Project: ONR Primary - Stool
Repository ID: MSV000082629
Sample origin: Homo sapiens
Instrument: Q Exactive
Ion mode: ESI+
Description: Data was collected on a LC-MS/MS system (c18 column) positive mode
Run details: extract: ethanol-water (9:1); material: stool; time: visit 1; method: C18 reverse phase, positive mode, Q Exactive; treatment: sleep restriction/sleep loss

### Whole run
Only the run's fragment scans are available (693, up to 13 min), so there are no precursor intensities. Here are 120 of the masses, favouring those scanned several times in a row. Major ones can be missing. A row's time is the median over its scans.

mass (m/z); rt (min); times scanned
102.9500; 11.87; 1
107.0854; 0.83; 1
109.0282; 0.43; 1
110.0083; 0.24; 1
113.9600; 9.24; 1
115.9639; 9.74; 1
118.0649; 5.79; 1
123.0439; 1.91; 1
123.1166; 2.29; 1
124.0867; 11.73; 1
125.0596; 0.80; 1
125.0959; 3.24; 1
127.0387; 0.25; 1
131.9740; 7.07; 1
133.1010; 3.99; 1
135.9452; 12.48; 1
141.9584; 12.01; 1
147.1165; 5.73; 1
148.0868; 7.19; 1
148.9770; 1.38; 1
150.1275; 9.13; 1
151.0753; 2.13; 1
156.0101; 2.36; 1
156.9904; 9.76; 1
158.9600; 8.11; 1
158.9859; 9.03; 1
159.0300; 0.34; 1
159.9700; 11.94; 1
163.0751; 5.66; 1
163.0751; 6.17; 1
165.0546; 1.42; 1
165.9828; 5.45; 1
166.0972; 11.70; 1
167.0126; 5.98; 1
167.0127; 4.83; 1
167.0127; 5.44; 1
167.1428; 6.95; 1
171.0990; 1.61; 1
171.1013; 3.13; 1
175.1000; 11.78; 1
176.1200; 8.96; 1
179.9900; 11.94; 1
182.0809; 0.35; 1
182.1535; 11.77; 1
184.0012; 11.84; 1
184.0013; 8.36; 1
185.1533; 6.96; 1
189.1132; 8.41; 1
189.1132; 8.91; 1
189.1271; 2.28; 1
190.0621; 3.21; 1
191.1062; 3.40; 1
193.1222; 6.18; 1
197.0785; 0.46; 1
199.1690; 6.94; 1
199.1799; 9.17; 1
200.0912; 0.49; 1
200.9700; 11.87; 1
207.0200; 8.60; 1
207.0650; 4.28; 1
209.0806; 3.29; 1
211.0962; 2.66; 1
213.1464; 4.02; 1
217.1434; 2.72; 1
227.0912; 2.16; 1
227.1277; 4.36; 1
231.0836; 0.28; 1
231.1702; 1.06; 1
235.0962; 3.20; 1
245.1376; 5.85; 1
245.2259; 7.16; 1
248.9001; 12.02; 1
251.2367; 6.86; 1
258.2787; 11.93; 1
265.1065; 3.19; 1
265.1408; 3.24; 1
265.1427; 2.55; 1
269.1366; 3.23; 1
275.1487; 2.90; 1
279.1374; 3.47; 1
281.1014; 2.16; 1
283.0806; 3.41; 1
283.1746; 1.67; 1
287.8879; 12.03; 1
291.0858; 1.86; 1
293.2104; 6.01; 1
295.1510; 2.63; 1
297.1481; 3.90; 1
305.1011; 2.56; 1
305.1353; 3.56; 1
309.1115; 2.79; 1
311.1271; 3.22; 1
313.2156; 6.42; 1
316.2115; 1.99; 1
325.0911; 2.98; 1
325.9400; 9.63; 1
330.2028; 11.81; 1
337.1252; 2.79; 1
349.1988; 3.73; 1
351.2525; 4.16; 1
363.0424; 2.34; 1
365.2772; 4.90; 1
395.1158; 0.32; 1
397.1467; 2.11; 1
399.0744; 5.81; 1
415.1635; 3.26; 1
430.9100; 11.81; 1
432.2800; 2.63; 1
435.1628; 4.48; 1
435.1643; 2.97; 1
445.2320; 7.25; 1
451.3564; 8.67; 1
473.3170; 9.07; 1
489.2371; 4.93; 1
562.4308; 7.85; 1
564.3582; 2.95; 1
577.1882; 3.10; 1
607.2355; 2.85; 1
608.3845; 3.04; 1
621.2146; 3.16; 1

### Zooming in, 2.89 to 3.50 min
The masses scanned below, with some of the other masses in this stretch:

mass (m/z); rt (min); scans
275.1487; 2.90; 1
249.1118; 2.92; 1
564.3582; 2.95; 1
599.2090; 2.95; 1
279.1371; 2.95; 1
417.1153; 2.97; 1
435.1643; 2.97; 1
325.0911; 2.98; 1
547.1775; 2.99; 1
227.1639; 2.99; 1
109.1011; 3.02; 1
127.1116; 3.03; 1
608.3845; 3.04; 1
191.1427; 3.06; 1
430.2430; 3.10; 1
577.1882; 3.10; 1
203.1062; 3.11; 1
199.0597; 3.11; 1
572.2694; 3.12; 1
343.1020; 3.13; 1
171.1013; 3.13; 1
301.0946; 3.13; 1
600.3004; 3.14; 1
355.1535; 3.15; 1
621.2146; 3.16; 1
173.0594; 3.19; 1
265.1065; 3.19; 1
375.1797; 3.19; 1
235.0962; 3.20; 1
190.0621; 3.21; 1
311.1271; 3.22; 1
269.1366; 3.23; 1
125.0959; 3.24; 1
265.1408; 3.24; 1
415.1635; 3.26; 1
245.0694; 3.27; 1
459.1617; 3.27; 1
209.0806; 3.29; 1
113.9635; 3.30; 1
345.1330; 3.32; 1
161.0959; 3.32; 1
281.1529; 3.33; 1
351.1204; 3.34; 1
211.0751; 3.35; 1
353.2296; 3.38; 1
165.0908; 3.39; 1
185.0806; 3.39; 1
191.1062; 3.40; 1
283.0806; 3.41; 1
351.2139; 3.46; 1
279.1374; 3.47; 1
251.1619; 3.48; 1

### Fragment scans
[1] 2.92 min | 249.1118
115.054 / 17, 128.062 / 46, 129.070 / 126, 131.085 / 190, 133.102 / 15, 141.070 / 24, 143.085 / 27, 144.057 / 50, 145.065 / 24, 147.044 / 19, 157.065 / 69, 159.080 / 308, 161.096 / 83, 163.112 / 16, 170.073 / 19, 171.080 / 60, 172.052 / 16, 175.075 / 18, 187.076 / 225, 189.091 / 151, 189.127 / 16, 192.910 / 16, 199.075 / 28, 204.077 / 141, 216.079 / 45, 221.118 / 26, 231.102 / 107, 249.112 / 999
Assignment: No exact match. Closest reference: 1-[3-hydroxy-2-(2-hydroxypropan-2-yl)-2,3-dihydro-1-benzofuran-5-yl]ethanone, CC(=O)c1ccc2c(c1)C(O)C(C(C)(C)O)O2 ([M+H-H2O]+ 219.1016), shifted by +30.0106 (+CH2O). Ion formula C14H17O4+. The link is tentative.
Peaks: 115.054 C9H7+ | 129.070 C10H9+ | 131.085 C10H11+ | 133.102 C10H13+ | 141.070 C11H9+ | 144.057 C10H8O+• | 145.065 C10H9O+ | 157.065 C11H9O+ (C3H8O3 lost) | 159.080 C11H11O+ (C3H6O3 lost) | 161.096 C11H13O+ (C3H4O3 lost) | 171.080 C12H11O+ (C2H6O3 lost) | 175.075 C11H11O2+ (C3H6O2 lost) | 187.076 C12H11O2+ (C2H6O2 lost) | 189.091 C12H13O2+ (C2H4O2 lost) | 199.075 C13H11O2+ | 204.077 C12H12O3+• | 216.079 C13H12O3+• | 231.102 C14H15O3+ (H2O lost) | 249.112 C14H17O4+ (precursor)

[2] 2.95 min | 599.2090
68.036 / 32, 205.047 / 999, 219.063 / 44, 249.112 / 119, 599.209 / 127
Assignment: Likely formula C29H36O12 ([M+Na]+, ion C29H36NaO12+).
Peaks: 205.047 C9H10NaO4+ | 219.063 C10H12NaO4+ | 249.112 C14H17O4+ | 599.209 C29H36NaO12+ (precursor)

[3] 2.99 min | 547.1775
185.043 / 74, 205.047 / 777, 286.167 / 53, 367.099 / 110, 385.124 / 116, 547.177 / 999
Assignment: Composition C25H32NaO12+; not identified further.
Possible structures for C25H32O12 [M+Na]+ (probability): 0.06 COc1ccc(C=COC2C3C=COC(OC4OC(CO)C(O)C(O)C4O)C3C3(CO)OC23)cc1OC (in silico) | 0.06 COc1cc(C2Oc3cc(CCCO)cc(O)c3OC2CO)ccc1OC1OC(CO)C(O)C(O)C1O | 0.88 none of these
Peaks: 205.047 C9H10NaO4+ | 367.099 C15H20NaO9+ | 547.177 C25H32NaO12+ (precursor)

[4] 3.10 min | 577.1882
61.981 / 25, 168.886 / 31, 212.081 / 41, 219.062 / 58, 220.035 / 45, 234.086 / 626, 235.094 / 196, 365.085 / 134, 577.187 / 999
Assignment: Likely formula C26H34O13 ([M+Na]+, ion C26H34NaO13+). Likely class: Tannins.
Possible structures for C26H34O13 [M+Na]+ (probability): 0.20 COc1cc(C(=O)OCC2OC(Oc3c(OC)cc(CCCO)cc3OC)C(O)C(O)C2O)cc(OC)c1O (in silico) | 0.80 none of these
Peaks: 219.062 C10H12NaO4+ | 234.086 C11H15NaO4+• | 235.094 C11H16NaO4+ | 365.085 C15H18NaO9+ | 577.187 C26H34NaO13+ (precursor)

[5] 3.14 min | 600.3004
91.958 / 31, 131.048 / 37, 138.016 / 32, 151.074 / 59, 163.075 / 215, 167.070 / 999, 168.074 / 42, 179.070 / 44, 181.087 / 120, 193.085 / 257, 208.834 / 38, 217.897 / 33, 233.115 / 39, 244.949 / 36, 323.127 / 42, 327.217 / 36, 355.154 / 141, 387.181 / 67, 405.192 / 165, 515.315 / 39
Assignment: Likely formula C29H42O12 ([M+NH4]+, ion C29H46NO12+).
Peaks: 163.075 C10H11O2+ | 167.070 C9H11O3+ | 179.070 C10H11O3+ | 181.087 C10H13O3+ | 193.085 C11H13O3+ | 323.127 C20H19O4+ | 405.192 C22H29O7+

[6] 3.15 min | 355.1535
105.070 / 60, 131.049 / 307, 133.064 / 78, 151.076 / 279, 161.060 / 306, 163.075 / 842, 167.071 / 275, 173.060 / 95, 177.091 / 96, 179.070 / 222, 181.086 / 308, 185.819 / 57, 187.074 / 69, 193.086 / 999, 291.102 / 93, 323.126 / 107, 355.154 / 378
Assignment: Composition C21H23O5+; not identified further.
Peaks: 105.070 C8H9+ | 131.049 C9H7O+ | 133.064 C9H9O+ | 151.076 C9H11O2+ | 161.060 C10H9O2+ | 163.075 C10H11O2+ | 167.071 C9H11O3+ | 173.060 C11H9O2+ | 177.091 C11H13O2+ | 179.070 C10H11O3+ | 181.086 C10H13O3+ | 193.086 C11H13O3+ | 291.102 C19H15O3+ | 355.154 C21H23O5+ (precursor)

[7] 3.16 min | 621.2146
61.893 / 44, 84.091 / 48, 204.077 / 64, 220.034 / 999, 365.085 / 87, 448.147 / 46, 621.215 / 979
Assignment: Likely formula C28H38O14 ([M+Na]+, ion C28H38NaO14+).
Peaks: 220.034 C9H9NaO5+• | 365.085 C15H18NaO9+ | 621.215 C28H38NaO14+ (precursor)

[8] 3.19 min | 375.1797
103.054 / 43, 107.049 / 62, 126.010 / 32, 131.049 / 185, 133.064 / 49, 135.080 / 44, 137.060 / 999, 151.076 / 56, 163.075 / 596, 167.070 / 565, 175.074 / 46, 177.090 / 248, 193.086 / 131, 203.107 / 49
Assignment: Composition C21H27O6+; not identified further.
Possible structures (probability): 0.18 COc1cc(CC(CO)C(CO)Cc2cc(OC)c(O)c(OC)c2)ccc1O as [M+H-H2O]+ | 0.04 COc1cc(CC2COCC2Cc2cc(OC)c(O)c(OC)c2)ccc1O as [M+H]+ (in silico) | 0.78 none of these
Peaks: 103.054 C8H7+ | 107.049 C7H7O+ | 131.049 C9H7O+ | 133.064 C9H9O+ | 135.080 C9H11O+ | 137.060 C8H9O2+ | 151.076 C9H11O2+ | 163.075 C10H11O2+ | 167.070 C9H11O3+ | 177.090 C11H13O2+ | 193.086 C11H13O3+ | 203.107 C13H15O2+

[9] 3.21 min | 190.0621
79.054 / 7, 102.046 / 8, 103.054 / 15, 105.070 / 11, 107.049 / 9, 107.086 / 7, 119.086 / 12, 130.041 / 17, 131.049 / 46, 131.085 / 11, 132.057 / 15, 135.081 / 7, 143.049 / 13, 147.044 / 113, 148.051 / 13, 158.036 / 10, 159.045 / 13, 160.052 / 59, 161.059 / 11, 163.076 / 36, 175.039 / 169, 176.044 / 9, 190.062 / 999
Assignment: Reads as calcium adduct ion (CaC5H14N2O3+).

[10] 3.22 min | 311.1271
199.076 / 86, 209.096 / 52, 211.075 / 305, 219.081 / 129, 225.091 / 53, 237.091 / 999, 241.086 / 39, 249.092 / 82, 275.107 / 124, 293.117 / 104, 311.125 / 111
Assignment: Composition C19H19O4+; not identified further.
Peaks: 199.076 C13H11O2+ | 209.096 C15H13O+ | 211.075 C14H11O2+ | 219.081 C16H11O+ (C3H8O3 lost) | 225.091 C15H13O2+ (C4H6O2 lost) | 237.091 C16H13O2+ (C3H6O2 lost) | 249.092 C17H13O2+ (C2H6O2 lost) | 275.107 C19H15O2+ (2 H2O lost) | 293.117 C19H17O3+ (H2O lost) | 311.125 C19H19O4+ (precursor)

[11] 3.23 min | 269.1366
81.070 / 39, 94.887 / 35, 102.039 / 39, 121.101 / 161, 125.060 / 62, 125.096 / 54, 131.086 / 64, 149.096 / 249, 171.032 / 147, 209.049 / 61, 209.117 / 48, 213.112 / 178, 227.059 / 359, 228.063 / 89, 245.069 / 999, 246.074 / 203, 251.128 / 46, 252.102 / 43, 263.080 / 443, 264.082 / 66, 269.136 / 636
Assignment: Fragments with one fitting formula: 131.086 C10H11+, 125.096 C8H13O+, 125.060 C7H9O2+, 121.101 C9H13+.

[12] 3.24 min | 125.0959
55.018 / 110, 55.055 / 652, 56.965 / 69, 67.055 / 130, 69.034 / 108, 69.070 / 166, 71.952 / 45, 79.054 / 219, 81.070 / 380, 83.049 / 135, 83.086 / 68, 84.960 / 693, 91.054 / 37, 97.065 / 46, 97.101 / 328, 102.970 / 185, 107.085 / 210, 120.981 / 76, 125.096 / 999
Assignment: Likely formula C8H12O ([M+H]+, ion C8H13O+).
Peaks: 55.018 C3H3O+ (C5H10 lost) | 55.055 C4H7+ (C4H6O lost) | 67.055 C5H7+ (C3H6O lost) | 69.034 C4H5O+ (C4H8 lost) | 69.070 C5H9+ (C3H4O lost) | 79.054 C6H7+ (C2H6O lost) | 81.070 C6H9+ (C2H4O lost) | 83.049 C5H7O+ (C3H6 lost) | 83.086 C6H11+ (C2H2O lost) | 91.054 C7H7+ | 97.065 C6H9O+ (C2H4 lost) | 97.101 C7H13+ (CO lost) | 107.085 C8H11+ (H2O lost) | 125.096 C8H13O+ (precursor)

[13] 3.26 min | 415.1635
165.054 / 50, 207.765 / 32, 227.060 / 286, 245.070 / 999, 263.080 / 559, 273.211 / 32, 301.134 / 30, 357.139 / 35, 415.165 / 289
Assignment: Candidate ion formulas, none certain: C16H33O8P2+, score 0.32; C21H29NaO5P+, score 0.14.

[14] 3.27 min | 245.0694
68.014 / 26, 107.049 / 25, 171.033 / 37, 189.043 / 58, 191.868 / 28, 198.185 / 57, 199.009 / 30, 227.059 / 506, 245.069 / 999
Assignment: Likely metal adduct ion. This scan alone may not settle the call.

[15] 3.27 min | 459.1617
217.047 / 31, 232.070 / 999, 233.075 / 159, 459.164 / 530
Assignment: Likely formula C22H28O9 ([M+Na]+, ion C22H28NaO9+).
Possible structures for C22H28O9 [M+Na]+ (probability): 0.49 COc1cc(C(O)C(CO)Oc2c(OC)cc(C=CCO)cc2OC)cc(OC)c1O | 0.51 none of these
Peaks: 232.070 C11H13NaO4+• | 459.164 C22H28NaO9+ (precursor)

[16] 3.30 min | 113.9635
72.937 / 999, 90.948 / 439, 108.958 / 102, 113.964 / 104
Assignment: Reads as iron adduct ion (FeC2H4NO+).

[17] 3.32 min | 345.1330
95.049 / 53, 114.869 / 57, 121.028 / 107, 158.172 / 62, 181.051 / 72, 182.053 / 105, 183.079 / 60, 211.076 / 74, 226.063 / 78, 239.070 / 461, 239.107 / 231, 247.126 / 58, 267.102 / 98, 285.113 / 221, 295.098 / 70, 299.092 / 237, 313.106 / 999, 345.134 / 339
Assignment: Likely formula C19H20O6 ([M+H]+, ion C19H21O6+).
Peaks: 95.049 C6H7O+ | 121.028 C7H5O2+ | 211.076 C14H11O2+ | 239.070 C15H11O3+ | 239.107 C16H15O2+ | 267.102 C17H15O3+ (C2H6O3 lost) | 285.113 C17H17O4+ (C2H4O2 lost) | 299.092 C17H15O5+ (C2H6O lost) | 345.134 C19H21O6+ (precursor)

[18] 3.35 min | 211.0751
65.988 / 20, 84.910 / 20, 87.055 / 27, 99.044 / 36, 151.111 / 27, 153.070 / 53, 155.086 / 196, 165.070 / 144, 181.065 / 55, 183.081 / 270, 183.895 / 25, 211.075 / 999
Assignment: Composition C14H11O2+; not identified further.
Peaks: 153.070 C12H9+ (C2H2O2 lost) | 155.086 C12H11+ (C2O2 lost) | 165.070 C13H9+ (CH2O2 lost) | 181.065 C13H9O+ (CH2O lost) | 183.081 C13H11O+ (CO lost) | 211.075 C14H11O2+ (precursor)

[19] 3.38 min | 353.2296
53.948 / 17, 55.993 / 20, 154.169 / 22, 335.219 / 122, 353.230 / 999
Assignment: Best ion formula, uncertain: C18H34NaO5+.
Peaks: 335.219 C18H32NaO4+ (H2O lost) | 353.230 C18H34NaO5+ (precursor)

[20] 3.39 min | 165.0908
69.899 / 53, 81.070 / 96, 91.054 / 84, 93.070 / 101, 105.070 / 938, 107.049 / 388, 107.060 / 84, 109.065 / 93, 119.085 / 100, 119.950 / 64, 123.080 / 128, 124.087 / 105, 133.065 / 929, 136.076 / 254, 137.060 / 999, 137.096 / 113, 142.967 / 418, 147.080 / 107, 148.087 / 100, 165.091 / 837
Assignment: Composition C10H13O2+; not identified further.
Possible structures for C10H12O2 [M+H]+ (probability): 0.16 Eugenol, C=CCc1ccc(O)c(OC)c1 | 0.05 o-Eugenol, C=CCc1cccc(OC)c1O | 0.79 none of these
Peaks: 81.070 C6H9+ (C4H4O2 lost) | 91.054 C7H7+ (C3H6O2 lost) | 93.070 C7H9+ (C3H4O2 lost) | 105.070 C8H9+ (C2H4O2 lost) | 107.049 C7H7O+ (C3H6O lost) | 109.065 C7H9O+ (C3H4O lost) | 119.085 C9H11+ (CH2O2 lost) | 123.080 C8H11O+ (C2H2O lost) | 133.065 C9H9O+ (CH4O lost) | 137.060 C8H9O2+ (C2H4 lost) | 137.096 C9H13O+ (CO lost) | 147.080 C10H11O+ (H2O lost) | 165.091 C10H13O2+ (precursor)

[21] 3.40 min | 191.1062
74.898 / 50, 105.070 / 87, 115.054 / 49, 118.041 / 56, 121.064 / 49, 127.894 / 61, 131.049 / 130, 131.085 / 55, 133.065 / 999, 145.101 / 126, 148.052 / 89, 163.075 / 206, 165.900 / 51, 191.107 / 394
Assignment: Best ion formula, uncertain: C12H15O2+. This scan alone may not settle the call.
Peaks: 105.070 C8H9+ (C4H6O2 lost) | 115.054 C9H7+ (C3H8O2 lost) | 131.049 C9H7O+ (C3H8O lost) | 131.085 C10H11+ (C2H4O2 lost) | 133.065 C9H9O+ (C3H6O lost) | 145.101 C11H13+ (CH2O2 lost) | 163.075 C10H11O2+ (C2H4 lost) | 191.107 C12H15O2+ (precursor)

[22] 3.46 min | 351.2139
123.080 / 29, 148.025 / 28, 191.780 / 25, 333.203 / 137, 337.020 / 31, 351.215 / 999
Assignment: Likely formula C18H32O5 ([M+Na]+, ion C18H32NaO5+). This scan alone may not settle the call.
Peaks: 123.080 C8H11O+ | 333.203 C18H30NaO4+ (H2O lost) | 351.215 C18H32NaO5+ (precursor)

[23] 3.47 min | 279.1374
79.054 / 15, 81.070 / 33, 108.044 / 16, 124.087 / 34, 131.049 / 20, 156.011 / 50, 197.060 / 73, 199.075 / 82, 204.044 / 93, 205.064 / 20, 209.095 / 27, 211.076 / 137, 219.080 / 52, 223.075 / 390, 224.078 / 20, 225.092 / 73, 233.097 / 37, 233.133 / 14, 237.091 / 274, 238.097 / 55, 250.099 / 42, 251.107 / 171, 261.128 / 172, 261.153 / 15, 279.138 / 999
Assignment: Composition C19H19O2+; not identified further.
Peaks: 81.070 C6H9+ | 131.049 C9H7O+ | 197.060 C13H9O2+ (C6H10 lost) | 199.075 C13H11O2+ (C6H8 lost) | 205.064 C15H9O+ (C4H10O lost) | 211.076 C14H11O2+ (C5H8 lost) | 219.080 C16H11O+ (C3H8O lost) | 223.075 C15H11O2+ (C4H8 lost) | 225.092 C15H13O2+ (C4H6 lost) | 233.097 C17H13O+ (C2H6O lost) | 237.091 C16H13O2+ (C3H6 lost) | 250.099 C17H14O2+• | 251.107 C17H15O2+ (C2H4 lost) | 261.128 C19H17O+ (H2O lost) | 279.138 C19H19O2+ (precursor)

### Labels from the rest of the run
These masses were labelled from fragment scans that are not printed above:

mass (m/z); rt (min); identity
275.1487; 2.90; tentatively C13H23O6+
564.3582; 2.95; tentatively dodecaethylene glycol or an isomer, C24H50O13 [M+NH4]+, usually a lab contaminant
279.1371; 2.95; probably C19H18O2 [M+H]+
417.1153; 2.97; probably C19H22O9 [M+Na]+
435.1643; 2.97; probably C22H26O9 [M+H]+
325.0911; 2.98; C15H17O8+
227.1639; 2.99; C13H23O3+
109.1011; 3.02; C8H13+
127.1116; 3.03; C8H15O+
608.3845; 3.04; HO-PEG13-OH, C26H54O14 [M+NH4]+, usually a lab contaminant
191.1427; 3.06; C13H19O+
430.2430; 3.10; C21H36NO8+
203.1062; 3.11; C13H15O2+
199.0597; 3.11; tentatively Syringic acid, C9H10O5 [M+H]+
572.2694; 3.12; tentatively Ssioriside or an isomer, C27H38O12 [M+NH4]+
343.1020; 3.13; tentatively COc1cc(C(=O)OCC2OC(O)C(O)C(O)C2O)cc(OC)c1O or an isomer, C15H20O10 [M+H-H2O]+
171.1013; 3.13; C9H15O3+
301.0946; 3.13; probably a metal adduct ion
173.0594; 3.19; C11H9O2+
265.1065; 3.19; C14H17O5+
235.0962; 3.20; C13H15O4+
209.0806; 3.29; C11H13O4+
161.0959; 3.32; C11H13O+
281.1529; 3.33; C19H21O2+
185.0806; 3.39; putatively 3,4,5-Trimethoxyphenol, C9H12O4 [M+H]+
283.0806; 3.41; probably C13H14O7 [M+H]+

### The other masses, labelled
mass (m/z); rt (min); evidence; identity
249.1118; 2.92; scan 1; C14H17O4+
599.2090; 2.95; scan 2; probably C29H36O12 [M+Na]+
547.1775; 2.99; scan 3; C25H32NaO12+
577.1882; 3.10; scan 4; probably C26H34O13 [M+Na]+
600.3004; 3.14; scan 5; probably C29H42O12 [M+NH4]+
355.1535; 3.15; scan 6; C21H23O5+
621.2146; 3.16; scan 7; probably C28H38O14 [M+Na]+
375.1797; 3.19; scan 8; C21H27O6+
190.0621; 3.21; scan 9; probably a calcium adduct ion
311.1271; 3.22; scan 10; C19H19O4+
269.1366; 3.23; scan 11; unassigned
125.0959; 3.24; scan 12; probably C8H12O [M+H]+
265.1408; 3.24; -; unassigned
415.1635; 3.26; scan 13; unassigned
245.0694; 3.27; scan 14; probably a metal adduct ion
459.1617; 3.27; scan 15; probably C22H28O9 [M+Na]+
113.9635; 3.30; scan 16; probably an iron adduct ion
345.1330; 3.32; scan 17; probably C19H20O6 [M+H]+
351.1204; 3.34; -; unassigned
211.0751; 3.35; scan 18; C14H11O2+
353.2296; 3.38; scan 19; tentatively C18H34NaO5+
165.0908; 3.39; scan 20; C10H13O2+
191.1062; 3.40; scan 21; tentatively C12H15O2+
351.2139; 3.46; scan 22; probably C18H32O5 [M+Na]+
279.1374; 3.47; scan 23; C19H19O2+
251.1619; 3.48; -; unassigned